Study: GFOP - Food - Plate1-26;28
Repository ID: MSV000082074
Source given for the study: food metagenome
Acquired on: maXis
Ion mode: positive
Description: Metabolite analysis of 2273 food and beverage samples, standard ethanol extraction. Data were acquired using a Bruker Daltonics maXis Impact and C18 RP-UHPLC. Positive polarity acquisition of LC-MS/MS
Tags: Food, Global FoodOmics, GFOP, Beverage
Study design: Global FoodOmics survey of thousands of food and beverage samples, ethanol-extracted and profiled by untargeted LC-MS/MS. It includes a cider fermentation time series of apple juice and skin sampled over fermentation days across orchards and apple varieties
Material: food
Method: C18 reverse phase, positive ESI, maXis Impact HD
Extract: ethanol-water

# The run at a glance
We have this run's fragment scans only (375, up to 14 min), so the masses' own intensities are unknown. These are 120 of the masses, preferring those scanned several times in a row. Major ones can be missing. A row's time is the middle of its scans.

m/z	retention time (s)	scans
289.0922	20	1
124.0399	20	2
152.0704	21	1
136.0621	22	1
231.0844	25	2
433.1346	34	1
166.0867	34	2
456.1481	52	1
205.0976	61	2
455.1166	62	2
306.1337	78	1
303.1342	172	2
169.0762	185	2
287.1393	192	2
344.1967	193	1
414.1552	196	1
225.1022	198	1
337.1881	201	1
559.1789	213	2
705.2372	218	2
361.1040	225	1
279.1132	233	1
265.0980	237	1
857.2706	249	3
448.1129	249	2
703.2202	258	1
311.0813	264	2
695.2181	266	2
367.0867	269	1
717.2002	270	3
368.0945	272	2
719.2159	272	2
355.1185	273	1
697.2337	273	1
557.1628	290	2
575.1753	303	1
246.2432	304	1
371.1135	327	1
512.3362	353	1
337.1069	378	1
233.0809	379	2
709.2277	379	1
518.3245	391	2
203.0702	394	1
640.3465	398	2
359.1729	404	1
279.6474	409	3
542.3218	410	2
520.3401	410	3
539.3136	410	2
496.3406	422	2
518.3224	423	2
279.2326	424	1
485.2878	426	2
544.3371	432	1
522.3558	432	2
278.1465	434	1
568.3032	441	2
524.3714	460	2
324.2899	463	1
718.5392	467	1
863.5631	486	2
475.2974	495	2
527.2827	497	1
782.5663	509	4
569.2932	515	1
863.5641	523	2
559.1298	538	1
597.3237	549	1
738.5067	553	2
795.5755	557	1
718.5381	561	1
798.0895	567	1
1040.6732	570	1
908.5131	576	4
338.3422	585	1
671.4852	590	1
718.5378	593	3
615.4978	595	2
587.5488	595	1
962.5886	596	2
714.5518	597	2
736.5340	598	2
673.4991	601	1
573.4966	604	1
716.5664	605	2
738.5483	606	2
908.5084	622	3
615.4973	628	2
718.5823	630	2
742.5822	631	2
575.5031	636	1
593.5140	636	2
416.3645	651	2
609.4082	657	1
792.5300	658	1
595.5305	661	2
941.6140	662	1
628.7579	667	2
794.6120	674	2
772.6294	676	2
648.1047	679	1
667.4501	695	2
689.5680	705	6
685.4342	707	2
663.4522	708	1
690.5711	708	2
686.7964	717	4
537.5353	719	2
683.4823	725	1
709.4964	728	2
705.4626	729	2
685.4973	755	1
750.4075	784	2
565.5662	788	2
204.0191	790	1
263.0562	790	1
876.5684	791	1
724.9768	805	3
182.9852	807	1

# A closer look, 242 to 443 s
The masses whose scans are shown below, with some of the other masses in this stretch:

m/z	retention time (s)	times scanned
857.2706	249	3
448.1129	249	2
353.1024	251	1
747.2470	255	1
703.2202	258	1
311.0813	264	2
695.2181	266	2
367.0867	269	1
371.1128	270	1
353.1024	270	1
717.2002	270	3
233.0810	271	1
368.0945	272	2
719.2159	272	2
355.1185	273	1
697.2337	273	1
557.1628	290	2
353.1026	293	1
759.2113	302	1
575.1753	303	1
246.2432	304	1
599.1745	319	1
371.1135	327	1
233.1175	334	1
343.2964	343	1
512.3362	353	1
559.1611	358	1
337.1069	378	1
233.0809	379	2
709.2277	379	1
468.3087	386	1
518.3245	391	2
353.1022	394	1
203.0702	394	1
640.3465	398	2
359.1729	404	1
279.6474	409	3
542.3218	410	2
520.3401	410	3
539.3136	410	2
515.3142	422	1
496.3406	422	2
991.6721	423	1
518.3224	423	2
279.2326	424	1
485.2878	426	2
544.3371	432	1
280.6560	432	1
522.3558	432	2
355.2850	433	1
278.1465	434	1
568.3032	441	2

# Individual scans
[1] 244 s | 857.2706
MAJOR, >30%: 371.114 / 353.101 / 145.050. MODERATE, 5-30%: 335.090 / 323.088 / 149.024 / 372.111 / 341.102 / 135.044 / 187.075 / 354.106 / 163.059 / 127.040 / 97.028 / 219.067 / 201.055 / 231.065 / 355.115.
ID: [M+H]+ of C38H48O22; a weak lead is O=C(c1ccc2c(c1)OCO2)C1COC(c2ccc3c(c2)OCO3)C1COC1OC(CO)C(OC2OC(CO)C(OC3OC(CO)C(O)C(O)C3O)C(O)C2O)C(O)C1O or something close to it.
Annotated peaks:
- 97.028 C5H5O2+
- 127.040 C6H7O3+
- 135.044 C8H7O2+
- 145.050 C6H9O4+
- 149.024 C8H5O3+
- 201.055 C12H9O3+
- 219.067 C12H11O4+
- 355.115 C27H15O+
- 371.114 C20H19O7+

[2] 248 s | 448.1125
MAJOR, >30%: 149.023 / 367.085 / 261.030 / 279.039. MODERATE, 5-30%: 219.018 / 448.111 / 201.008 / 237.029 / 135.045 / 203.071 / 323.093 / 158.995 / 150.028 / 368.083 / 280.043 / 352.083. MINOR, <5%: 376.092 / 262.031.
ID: Tentative formulas, best first: C16H23N3O10P+ 0.32.

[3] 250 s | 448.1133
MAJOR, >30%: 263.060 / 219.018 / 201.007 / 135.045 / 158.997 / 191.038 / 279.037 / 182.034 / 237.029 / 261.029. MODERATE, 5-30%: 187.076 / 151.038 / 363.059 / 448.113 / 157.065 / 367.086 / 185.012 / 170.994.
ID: Probably not a sample metabolite as such: calcium adduct ion, CaC16H26NO11+.

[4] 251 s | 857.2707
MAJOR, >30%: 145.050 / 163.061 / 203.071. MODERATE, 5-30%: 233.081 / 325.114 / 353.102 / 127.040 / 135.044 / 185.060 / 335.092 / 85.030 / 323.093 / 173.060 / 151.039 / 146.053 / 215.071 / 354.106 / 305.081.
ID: [M+H]+ of C38H48O22; a weak lead is OCC1OC(OCC2OC(Oc3cc4c(cc3C3OCC5C(c6ccc7c(c6)OCO7)OCC35)OCO4)C(OC3OC(CO)C(O)C(O)C3O)C(O)C2O)C(O)C(O)C1O or something close to it.
Annotated peaks:
- 85.030 C4H5O2+
- 127.040 C6H7O3+
- 135.044 C8H7O2+
- 145.050 C6H9O4+
- 151.039 C8H7O3+
- 163.061 C6H11O5+
- 173.060 C11H9O2+
- 185.060 C12H9O2+
- 203.071 C12H11O3+
- 215.071 C13H11O3+
- 233.081 C13H13O4+
- 305.081 C19H13O4+
- 323.093 C19H15O5+
- 325.114 C12H21O10+
- 335.092 C20H15O5+
- 353.102 C20H17O6+
Possible structures for C38H48O22 [M+H]+ (probability):
- 27% OCC1OC(OCC2OC(Oc3cc4c(cc3C3OCC5C(c6ccc7c(c6)OCO7)OCC35)OCO4)C(OC3OC(CO)C(O)C(O)C3O)C(O)C2O)C(O)C(O)C1O
- 12% OCC1OC(OCC2OC(Oc3cc4c(cc3C3OCC5C(c6ccc7c(c6)OCO7)OCC35)OCO4)C(O)C(OC3OC(CO)C(O)C(O)C3O)C2O)C(O)C(O)C1O
- 7% OCC1OC(OCC2OC(OCC3OC(Oc4cc5c(cc4C4OCC6C(c7ccc8c(c7)OCO8)OCC46)OCO5)C(O)C(O)C3O)C(O)C(O)C2O)C(O)C(O)C1O
- 54% none of these

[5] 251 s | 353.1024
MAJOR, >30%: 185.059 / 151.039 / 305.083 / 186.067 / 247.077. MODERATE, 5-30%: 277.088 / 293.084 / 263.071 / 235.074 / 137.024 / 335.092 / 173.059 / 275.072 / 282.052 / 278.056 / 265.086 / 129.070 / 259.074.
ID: The ion is C20H17O6+.
Annotated peaks:
- 129.070 C10H9+
- 137.024 C7H5O3+
- 151.039 C8H7O3+
- 247.077 C17H11O2+
- 263.071 C17H11O3+ (C3H6O3 lost)
- 265.086 C17H13O3+ (C3H4O3 lost)
- 275.072 C18H11O3+ (C2H6O3 lost)
- 277.088 C18H13O3+ (C2H4O3 lost)
- 305.083 C19H13O4+ (CH4O2 lost)
- 335.092 C20H15O5+ (H2O lost)

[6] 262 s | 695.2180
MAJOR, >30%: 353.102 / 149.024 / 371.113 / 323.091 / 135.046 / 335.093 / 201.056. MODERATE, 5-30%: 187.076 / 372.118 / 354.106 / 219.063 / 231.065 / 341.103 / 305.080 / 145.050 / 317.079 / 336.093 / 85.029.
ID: [M+H]+ of C32H38O17; a weak lead is O=C(c1ccc2c(c1)OCO2)C1COC(c2ccc3c(c2)OCO3)C1COC1OC(CO)C(OC2OC(CO)C(O)C(O)C2O)C(O)C1O or something close to it.
Annotated peaks:
- 85.029 C4H5O2+
- 135.046 C8H7O2+
- 145.050 C6H9O4+
- 149.024 C8H5O3+
- 187.076 C12H11O2+
- 201.056 C12H9O3+
- 323.091 C19H15O5+
- 335.093 C20H15O5+
- 341.103 C19H17O6+
- 353.102 C20H17O6+
- 371.113 C20H19O7+

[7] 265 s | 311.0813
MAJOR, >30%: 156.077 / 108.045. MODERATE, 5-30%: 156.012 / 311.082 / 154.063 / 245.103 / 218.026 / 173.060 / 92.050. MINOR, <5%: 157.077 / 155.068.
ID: [M+H]+ of C12H14N4O4S, probably Sulfadimethoxine, COc1cc(NS(=O)(=O)c2ccc(N)cc2)nc(OC)n1. Likely class: Benzene and substituted derivatives.
Annotated peaks:
- 92.050 C6H6N+ (*c1ccc(N)cc1)
- 108.045 C6H6NO+
- 154.063 C8H10O3+•
- 156.012 C6H6NO2S+ (*S(=O)(=O)c1ccc(N)cc1)
- 156.077 C6H10N3O2+ (*Nc1cc(OC)nc(OC)n1)
- 157.077 C10H9N2+
- 245.103 C12H13N4O2+ (H2O2S lost)
- 311.082 C12H15N4O4S+ precursor
Possible structures for C12H14N4O4S [M+H]+ (probability):
- 78% Sulfadimethoxine, COc1cc(NS(=O)(=O)c2ccc(N)cc2)nc(OC)n1
- 9% sulphamoprine, COc1cc(OC)nc(NS(=O)(=O)c2ccc(N)cc2)n1
- 5% Sulfadoxine, COc1ncnc(NS(=O)(=O)c2ccc(N)cc2)c1OC
- 8% none of these

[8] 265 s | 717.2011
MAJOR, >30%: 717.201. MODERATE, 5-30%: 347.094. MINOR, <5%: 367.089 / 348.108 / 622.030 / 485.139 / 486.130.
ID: Comes out with scan 6, and together they fit one molecule, C32H38O17, as [M+H]+ there and [M+Na]+ here. The ion is then C32H38NaO17+.
Annotated peaks:
- 347.094 C21H15O5+
- 348.108 C14H20O10+•
- 367.089 C13H19O12+
- 717.201 C32H38NaO17+ precursor
Possible structures for C32H38O17 [M+Na]+ (probability):
- 12% Neocuscutoside C, OCC1OC(OCC2OC(Oc3cc4c(cc3C3OCC5C(c6ccc7c(c6)OCO7)OCC35)OCO4)C(O)C(O)C2O)C(O)C(O)C1O
- 10% Sesaminol glucosyl-(1->2)-glucoside, OCC1OC(OC2C(Oc3cc4c(cc3C3OCC5C(c6ccc7c(c6)OCO7)OCC35)OCO4)OC(CO)C(O)C2O)C(O)C(O)C1O
- 78% none of these

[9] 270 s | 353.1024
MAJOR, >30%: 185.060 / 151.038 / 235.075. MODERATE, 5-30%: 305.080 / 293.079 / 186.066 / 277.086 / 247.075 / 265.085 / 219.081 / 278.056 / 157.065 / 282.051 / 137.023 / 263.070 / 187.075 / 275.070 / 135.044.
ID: Best ion formula, uncertain: C20H17O6+. This ion alone may not settle the call.

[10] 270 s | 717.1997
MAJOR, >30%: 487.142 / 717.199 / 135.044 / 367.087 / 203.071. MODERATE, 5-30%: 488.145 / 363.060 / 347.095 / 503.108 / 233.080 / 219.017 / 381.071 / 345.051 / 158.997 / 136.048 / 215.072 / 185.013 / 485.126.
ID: Elutes with scan 6, and together they fit one molecule, C32H38O17, as [M+H]+ there and [M+Na]+ here. That would make the ion C32H38NaO17+.
Annotated peaks:
- 135.044 C8H7O2+
- 203.071 C12H11O3+
- 215.072 C13H11O3+
- 233.080 C11H14NaO4+
- 347.095 C12H20NaO10+
- 367.087 C11H20NaO12+
- 503.108 C20H23O15+
- 717.199 C32H38NaO17+ precursor

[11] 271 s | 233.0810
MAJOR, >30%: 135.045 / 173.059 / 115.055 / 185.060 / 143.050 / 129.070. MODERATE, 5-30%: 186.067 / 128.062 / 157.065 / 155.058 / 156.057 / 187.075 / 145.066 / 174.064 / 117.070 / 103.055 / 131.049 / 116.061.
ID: The ion is C13H13O4+.
Annotated peaks:
- 103.055 C8H7+
- 115.055 C9H7+
- 117.070 C9H9+
- 128.062 C10H8+•
- 129.070 C10H9+
- 131.049 C9H7O+
- 135.045 C8H7O2+ (C5H6O2 lost)
- 143.050 C10H7O+ (C3H6O3 lost)
- 145.066 C10H9O+ (C3H4O3 lost)
- 156.057 C11H8O+•
- 157.065 C11H9O+ (C2H4O3 lost)
- 185.060 C12H9O2+ (CH4O2 lost)

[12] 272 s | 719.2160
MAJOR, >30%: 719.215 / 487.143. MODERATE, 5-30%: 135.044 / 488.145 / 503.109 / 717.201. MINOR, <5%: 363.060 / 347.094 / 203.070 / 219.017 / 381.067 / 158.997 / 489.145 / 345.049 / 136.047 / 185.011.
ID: [M+Na]+ of C32H40O17; a weak lead is Sesamolinol 4'-O-b-glucosyl (1->6)-O-b-glucoside, COc1cc(OC2OCC3C(c4ccc5c(c4)OCO5)OCC23)ccc1OC1OC(COC2OC(CO)C(O)C(O)C2O)C(O)C(O)C1O or something close to it.
Annotated peaks:
- 135.044 C8H7O2+
- 203.070 C12H11O3+
- 345.049 C13H13O11+
- 347.094 C21H15O5+
- 487.143 C19H28NaO13+
- 719.215 C32H40NaO17+ precursor
Possible structures for C32H40O17 [M+Na]+ (probability):
- 33% Sesamolinol 4'-O-b-glucosyl (1->6)-O-b-glucoside, COc1cc(OC2OCC3C(c4ccc5c(c4)OCO5)OCC23)ccc1OC1OC(COC2OC(CO)C(O)C(O)C2O)C(O)C(O)C1O
- 67% none of these

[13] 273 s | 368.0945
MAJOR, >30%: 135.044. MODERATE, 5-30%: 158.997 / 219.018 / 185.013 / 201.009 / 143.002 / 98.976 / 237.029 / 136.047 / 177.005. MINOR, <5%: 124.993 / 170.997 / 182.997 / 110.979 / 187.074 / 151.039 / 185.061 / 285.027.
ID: Tentative formulas, best first: C12H22N3O6S2+ 0.10.

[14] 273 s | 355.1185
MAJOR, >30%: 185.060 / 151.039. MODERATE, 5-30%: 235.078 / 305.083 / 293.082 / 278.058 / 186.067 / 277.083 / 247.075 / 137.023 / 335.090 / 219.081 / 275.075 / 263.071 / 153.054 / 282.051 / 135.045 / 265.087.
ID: The ion is C20H19O6+.
Annotated peaks:
- 135.045 C8H7O2+
- 137.023 C7H5O3+
- 151.039 C8H7O3+
- 185.060 C12H9O2+
- 219.081 C16H11O+
- 263.071 C17H11O3+ (C3H8O3 lost)
- 265.087 C17H13O3+ (C3H6O3 lost)
- 278.058 C17H10O4+•
- 293.082 C18H13O4+ (C2H6O2 lost)
- 305.083 C19H13O4+

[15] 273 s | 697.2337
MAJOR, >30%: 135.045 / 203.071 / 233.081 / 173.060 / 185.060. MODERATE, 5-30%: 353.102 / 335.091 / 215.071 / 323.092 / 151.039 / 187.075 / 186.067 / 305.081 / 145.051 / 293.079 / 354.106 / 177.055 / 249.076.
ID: Comes out with scan 12, and the two masses fit one molecule, C32H40O17, as [M+Na]+ there and [M+H]+ here. The ion is then C32H41O17+.
Annotated peaks:
- 135.045 C8H7O2+
- 145.051 C6H9O4+
- 151.039 C8H7O3+
- 173.060 C11H9O2+
- 177.055 C10H9O3+
- 185.060 C12H9O2+
- 203.071 C12H11O3+
- 215.071 C13H11O3+
- 233.081 C13H13O4+
- 249.076 C13H13O5+
- 305.081 C19H13O4+
- 323.092 C19H15O5+
- 353.102 C20H17O6+

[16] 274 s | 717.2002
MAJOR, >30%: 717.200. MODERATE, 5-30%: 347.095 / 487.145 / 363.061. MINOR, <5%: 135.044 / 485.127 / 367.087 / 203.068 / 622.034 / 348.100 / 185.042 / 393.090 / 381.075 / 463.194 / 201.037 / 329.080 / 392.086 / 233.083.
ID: This mass peaks at the same time as that of scan 6, and the two masses fit one molecule, C32H38O17, as [M+H]+ there and [M+Na]+ here. Going by this scan only: [M+Na]+ of C32H38O17; a weak lead is Sesaminol glucosyl-(1->2)-glucoside, OCC1OC(OC2C(Oc3cc4c(cc3C3OCC5C(c6ccc7c(c6)OCO7)OCC35)OCO4)OC(CO)C(O)C2O)C(O)C(O)C1O or something close to it.
Annotated peaks:
- 135.044 C8H7O2+
- 201.037 C6H10NaO6+
- 233.083 C13H13O4+
- 329.080 C19H14NaO4+
- 347.095 C12H20NaO10+
- 367.087 C11H20NaO12+
- 485.127 C19H26NaO13+
- 717.200 C32H38NaO17+ precursor
Possible structures for C32H38O17 [M+Na]+ (probability):
- 20% Sesaminol glucosyl-(1->2)-glucoside, OCC1OC(OC2C(Oc3cc4c(cc3C3OCC5C(c6ccc7c(c6)OCO7)OCC35)OCO4)OC(CO)C(O)C2O)C(O)C(O)C1O
- 5% Neocuscutoside C, OCC1OC(OCC2OC(Oc3cc4c(cc3C3OCC5C(c6ccc7c(c6)OCO7)OCC35)OCO4)C(O)C(O)C2O)C(O)C(O)C1O
- 4% OCC1OC(OC2C(CO)OC(Oc3cc4c(cc3C3OCC5C(c6ccc7c(c6)OCO7)OCC35)OCO4)C(O)C2O)C(O)C(O)C1O
- 4% OCC1OC(OC2C(O)C(CO)OC(Oc3cc4c(cc3C3OCC5C(c6ccc7c(c6)OCO7)OCC35)OCO4)C2O)C(O)C(O)C1O
- 67% none of these

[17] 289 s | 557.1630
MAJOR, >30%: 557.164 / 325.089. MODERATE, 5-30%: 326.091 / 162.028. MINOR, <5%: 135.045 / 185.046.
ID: Tentative formulas, best first: C23H29N2O14+ 0.33.

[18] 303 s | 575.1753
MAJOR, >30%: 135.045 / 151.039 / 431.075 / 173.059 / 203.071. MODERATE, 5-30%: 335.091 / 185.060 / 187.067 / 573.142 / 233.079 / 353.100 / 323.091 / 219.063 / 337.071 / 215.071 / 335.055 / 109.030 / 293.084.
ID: Low-mass fragments fit 109.030 C6H5O2+.

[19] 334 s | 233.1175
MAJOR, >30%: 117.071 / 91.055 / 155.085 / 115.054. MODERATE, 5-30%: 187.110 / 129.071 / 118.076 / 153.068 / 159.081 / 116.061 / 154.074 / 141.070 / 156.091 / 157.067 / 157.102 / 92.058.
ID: [M+H]+, C14H16O3, COC1=CC(=O)OC(CCc2ccccc2)C1, Dihydrokavain [level 2].
Annotated peaks:
- 91.055 C7H7+ benzyl/tropylium
- 115.054 C9H7+
- 117.071 C9H9+
- 129.071 C10H9+
- 141.070 C11H9+ (C3H8O3 lost)
- 155.085 C12H11+ (C2H6O3 lost)
- 157.067 C11H9O+ (C3H8O2 lost)
- 157.102 C12H13+ (C2H4O3 lost)
- 159.081 C11H11O+ (C3H6O2 lost)

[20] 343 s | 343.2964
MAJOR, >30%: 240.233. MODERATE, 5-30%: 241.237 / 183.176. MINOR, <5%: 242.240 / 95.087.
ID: Neutral formula C19H38N2O3 ([M+H]+); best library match Lauramidopropyl betaine, SMILES CCCCCCCCCCCC(=O)NCCC[N+](C)(C)CC(=O)[O-]. The spectrum does not place double bonds or branches.
Annotated peaks:
- 183.176 C12H23O+
- 240.233 C15H30NO+

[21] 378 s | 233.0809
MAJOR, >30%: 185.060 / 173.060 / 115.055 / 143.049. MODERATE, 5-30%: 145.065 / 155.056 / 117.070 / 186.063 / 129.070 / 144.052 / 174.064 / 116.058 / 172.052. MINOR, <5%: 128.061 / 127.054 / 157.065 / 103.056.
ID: The ion is C13H13O4+.
Annotated peaks:
- 115.055 C9H7+
- 117.070 C9H9+
- 129.070 C10H9+
- 143.049 C10H7O+ (C3H6O3 lost)
- 173.060 C11H9O2+ (C2H4O2 lost)
- 185.060 C12H9O2+ (CH4O2 lost)

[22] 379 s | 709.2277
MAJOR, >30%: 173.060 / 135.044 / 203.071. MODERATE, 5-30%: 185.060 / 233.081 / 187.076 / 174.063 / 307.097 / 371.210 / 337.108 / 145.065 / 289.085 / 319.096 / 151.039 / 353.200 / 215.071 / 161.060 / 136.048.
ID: The ion is C40H37O12+.
Annotated peaks:
- 135.044 C8H7O2+
- 145.065 C10H9O+
- 151.039 C8H7O3+
- 161.060 C10H9O2+
- 173.060 C11H9O2+
- 185.060 C12H9O2+
- 187.076 C12H11O2+
- 203.071 C12H11O3+
- 215.071 C13H11O3+
- 233.081 C13H13O4+
- 307.097 C19H15O4+
- 337.108 C20H17O5+

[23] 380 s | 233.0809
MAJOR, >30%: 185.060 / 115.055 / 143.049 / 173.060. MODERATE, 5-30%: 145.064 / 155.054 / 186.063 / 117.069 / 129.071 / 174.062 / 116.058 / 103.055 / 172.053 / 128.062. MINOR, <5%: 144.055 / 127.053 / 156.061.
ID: Ion C13H13O4+, likely [M+H]+ of C13H12O4; structure open. Likely class: Benzodioxoles.
Annotated peaks:
- 103.055 C8H7+
- 115.055 C9H7+
- 129.071 C10H9+
- 143.049 C10H7O+ (C3H6O3 lost)
- 173.060 C11H9O2+ (C2H4O2 lost)
- 185.060 C12H9O2+ (CH4O2 lost)
Possible structures (probability):
- 8% Samin, OC1OCC2C(c3ccc4c(c3)OCO4)OCC12 as [M+H-H2O]+
- 4% O=C1CC(C=Cc2ccc3c(c2)OCO3)CO1 as [M+H]+ (in silico)
- 4% 5-(1,3-benzodioxol-5-yl)-3-methylpenta-2,4-dienoic acid, CC(C=Cc1ccc2c(c1)OCO2)=CC(=O)O as [M+H]+
- 84% none of these

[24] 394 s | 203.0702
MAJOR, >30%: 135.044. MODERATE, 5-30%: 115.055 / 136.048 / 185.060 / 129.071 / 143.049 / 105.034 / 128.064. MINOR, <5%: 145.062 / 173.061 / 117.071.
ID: The ion is C12H11O3+.
Annotated peaks:
- 105.034 C7H5O+ (C5H6O2 lost)
- 115.055 C9H7+ (C3H4O3 lost)
- 129.071 C10H9+ (C2H2O3 lost)
- 135.044 C8H7O2+ (C4H4O lost)
- 185.060 C12H9O2+ (H2O lost)

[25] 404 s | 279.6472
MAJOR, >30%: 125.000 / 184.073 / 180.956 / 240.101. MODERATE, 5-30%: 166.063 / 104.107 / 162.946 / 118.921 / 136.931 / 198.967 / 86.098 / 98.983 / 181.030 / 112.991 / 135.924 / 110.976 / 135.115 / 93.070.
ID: No annotation.

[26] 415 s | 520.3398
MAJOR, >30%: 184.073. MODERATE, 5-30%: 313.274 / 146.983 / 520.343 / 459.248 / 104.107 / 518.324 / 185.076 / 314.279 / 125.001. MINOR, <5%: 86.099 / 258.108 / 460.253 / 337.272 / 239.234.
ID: Best ion formula, uncertain: C26H51NO7P+. The call may need more than this one scan.
Annotated peaks:
- 104.107 C5H14NO+
- 125.001 C2H6O4P+
- 184.073 C5H15NO4P+
- 313.274 C19H37O3+
- 520.343 C26H51NO7P+ precursor

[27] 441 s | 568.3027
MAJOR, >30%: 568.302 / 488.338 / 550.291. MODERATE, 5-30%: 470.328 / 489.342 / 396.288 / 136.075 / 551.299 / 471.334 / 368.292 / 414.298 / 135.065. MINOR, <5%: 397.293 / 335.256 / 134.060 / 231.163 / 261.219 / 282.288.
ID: Precursor loses HPO3 to 488.338, H3PO4 to 470.328.

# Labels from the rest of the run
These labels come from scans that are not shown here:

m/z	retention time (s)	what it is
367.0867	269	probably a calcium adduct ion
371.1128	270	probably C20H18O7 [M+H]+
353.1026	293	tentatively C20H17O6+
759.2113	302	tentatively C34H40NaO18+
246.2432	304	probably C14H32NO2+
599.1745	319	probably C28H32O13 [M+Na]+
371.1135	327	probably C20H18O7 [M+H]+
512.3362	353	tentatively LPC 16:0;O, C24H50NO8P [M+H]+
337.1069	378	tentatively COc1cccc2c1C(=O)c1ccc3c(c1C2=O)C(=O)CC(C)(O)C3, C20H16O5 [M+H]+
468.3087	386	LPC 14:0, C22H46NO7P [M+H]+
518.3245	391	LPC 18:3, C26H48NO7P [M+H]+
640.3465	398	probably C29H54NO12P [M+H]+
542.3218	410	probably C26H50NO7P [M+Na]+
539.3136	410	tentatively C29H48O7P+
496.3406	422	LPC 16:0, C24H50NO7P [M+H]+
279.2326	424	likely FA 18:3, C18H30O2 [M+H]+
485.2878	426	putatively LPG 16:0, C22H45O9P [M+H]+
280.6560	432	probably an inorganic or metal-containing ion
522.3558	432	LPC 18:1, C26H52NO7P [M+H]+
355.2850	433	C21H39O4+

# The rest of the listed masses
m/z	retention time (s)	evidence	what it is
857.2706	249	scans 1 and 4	tentatively O=C(c1ccc2c(c1)OCO2)C1COC(c2ccc3c(c2)OCO3)C1COC1OC(CO)C(OC2OC(CO)C(OC3OC(CO)C(O)C(O)C3O)C(O)C2O)C(O)C1O or an isomer, C38H48O22 [M+H]+
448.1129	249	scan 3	probably a calcium adduct ion
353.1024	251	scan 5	C20H17O6+
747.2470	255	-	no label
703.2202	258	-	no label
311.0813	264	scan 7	likely Sulfadimethoxine, C12H14N4O4S [M+H]+, often an added standard
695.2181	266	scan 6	tentatively O=C(c1ccc2c(c1)OCO2)C1COC(c2ccc3c(c2)OCO3)C1COC1OC(CO)C(OC2OC(CO)C(O)C(O)C2O)C(O)C1O or an isomer, C32H38O17 [M+H]+
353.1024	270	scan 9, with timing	probably [M+H-H2O]+ of the molecule that gives 371.1128 (C20H18O7)
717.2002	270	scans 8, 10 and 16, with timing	tentatively Sesaminol glucosyl-(1->2)-glucoside or an isomer, C32H38O17 [M+Na]+, though it may just be [M+Na]+ of the molecule that gives 695.2181 (C32H38O17)
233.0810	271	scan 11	C13H13O4+
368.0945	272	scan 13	no label
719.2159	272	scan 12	tentatively Sesamolinol 4'-O-b-glucosyl (1->6)-O-b-glucoside or an isomer, C32H40O17 [M+Na]+
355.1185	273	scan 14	C20H19O6+
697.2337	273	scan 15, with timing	probably [M+H]+ of the molecule that gives 719.2159 (C32H40O17)
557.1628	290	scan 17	no label
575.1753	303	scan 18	no label
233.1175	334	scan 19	putatively Dihydrokavain, C14H16O3 [M+H]+
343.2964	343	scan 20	putatively Lauramidopropyl betaine or an isomer, C19H38N2O3 [M+H]+, usually a lab contaminant
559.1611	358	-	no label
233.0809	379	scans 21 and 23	probably C13H12O4 [M+H]+
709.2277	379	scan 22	C40H37O12+
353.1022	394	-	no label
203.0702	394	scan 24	C12H11O3+
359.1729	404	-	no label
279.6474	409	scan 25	no label
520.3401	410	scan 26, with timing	probably [M+H]+ of the molecule that gives 542.3218 (C26H50NO7P)
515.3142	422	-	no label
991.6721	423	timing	probably [2M+H]+ of the molecule that gives 496.3406 (LPC 16:0)
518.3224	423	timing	probably [M+Na]+ of the molecule that gives 496.3406 (LPC 16:0)
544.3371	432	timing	probably [M+Na]+ of the molecule that gives 522.3558 (LPC 18:1)
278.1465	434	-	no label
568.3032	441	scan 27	no label

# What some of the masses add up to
- At 270 s, 2 masses probably come from one molecule, C20H18O7: 371.1128 [M+H]+ and 353.1024 [M+H-H2O]+.
- At 272 s, 2 masses probably come from one molecule, tentatively Sesamolinol 4'-O-b-glucosyl (1->6)-O-b-glucoside or an isomer (C32H40O17): 719.2159 [M+Na]+ and 697.2337 [M+H]+.
- At 410 s, 2 masses probably come from one molecule, C26H50NO7P: 542.3218 [M+Na]+ and 520.3401 [M+H]+.
- At 422 s, 3 masses probably come from one molecule, LPC 16:0 (C24H50NO7P): 496.3406 [M+H]+, 518.3224 [M+Na]+ and 991.6721 [2M+H]+.
- At 432 s, 2 masses probably come from one molecule, LPC 18:1 (C26H52NO7P): 522.3558 [M+H]+ and 544.3371 [M+Na]+.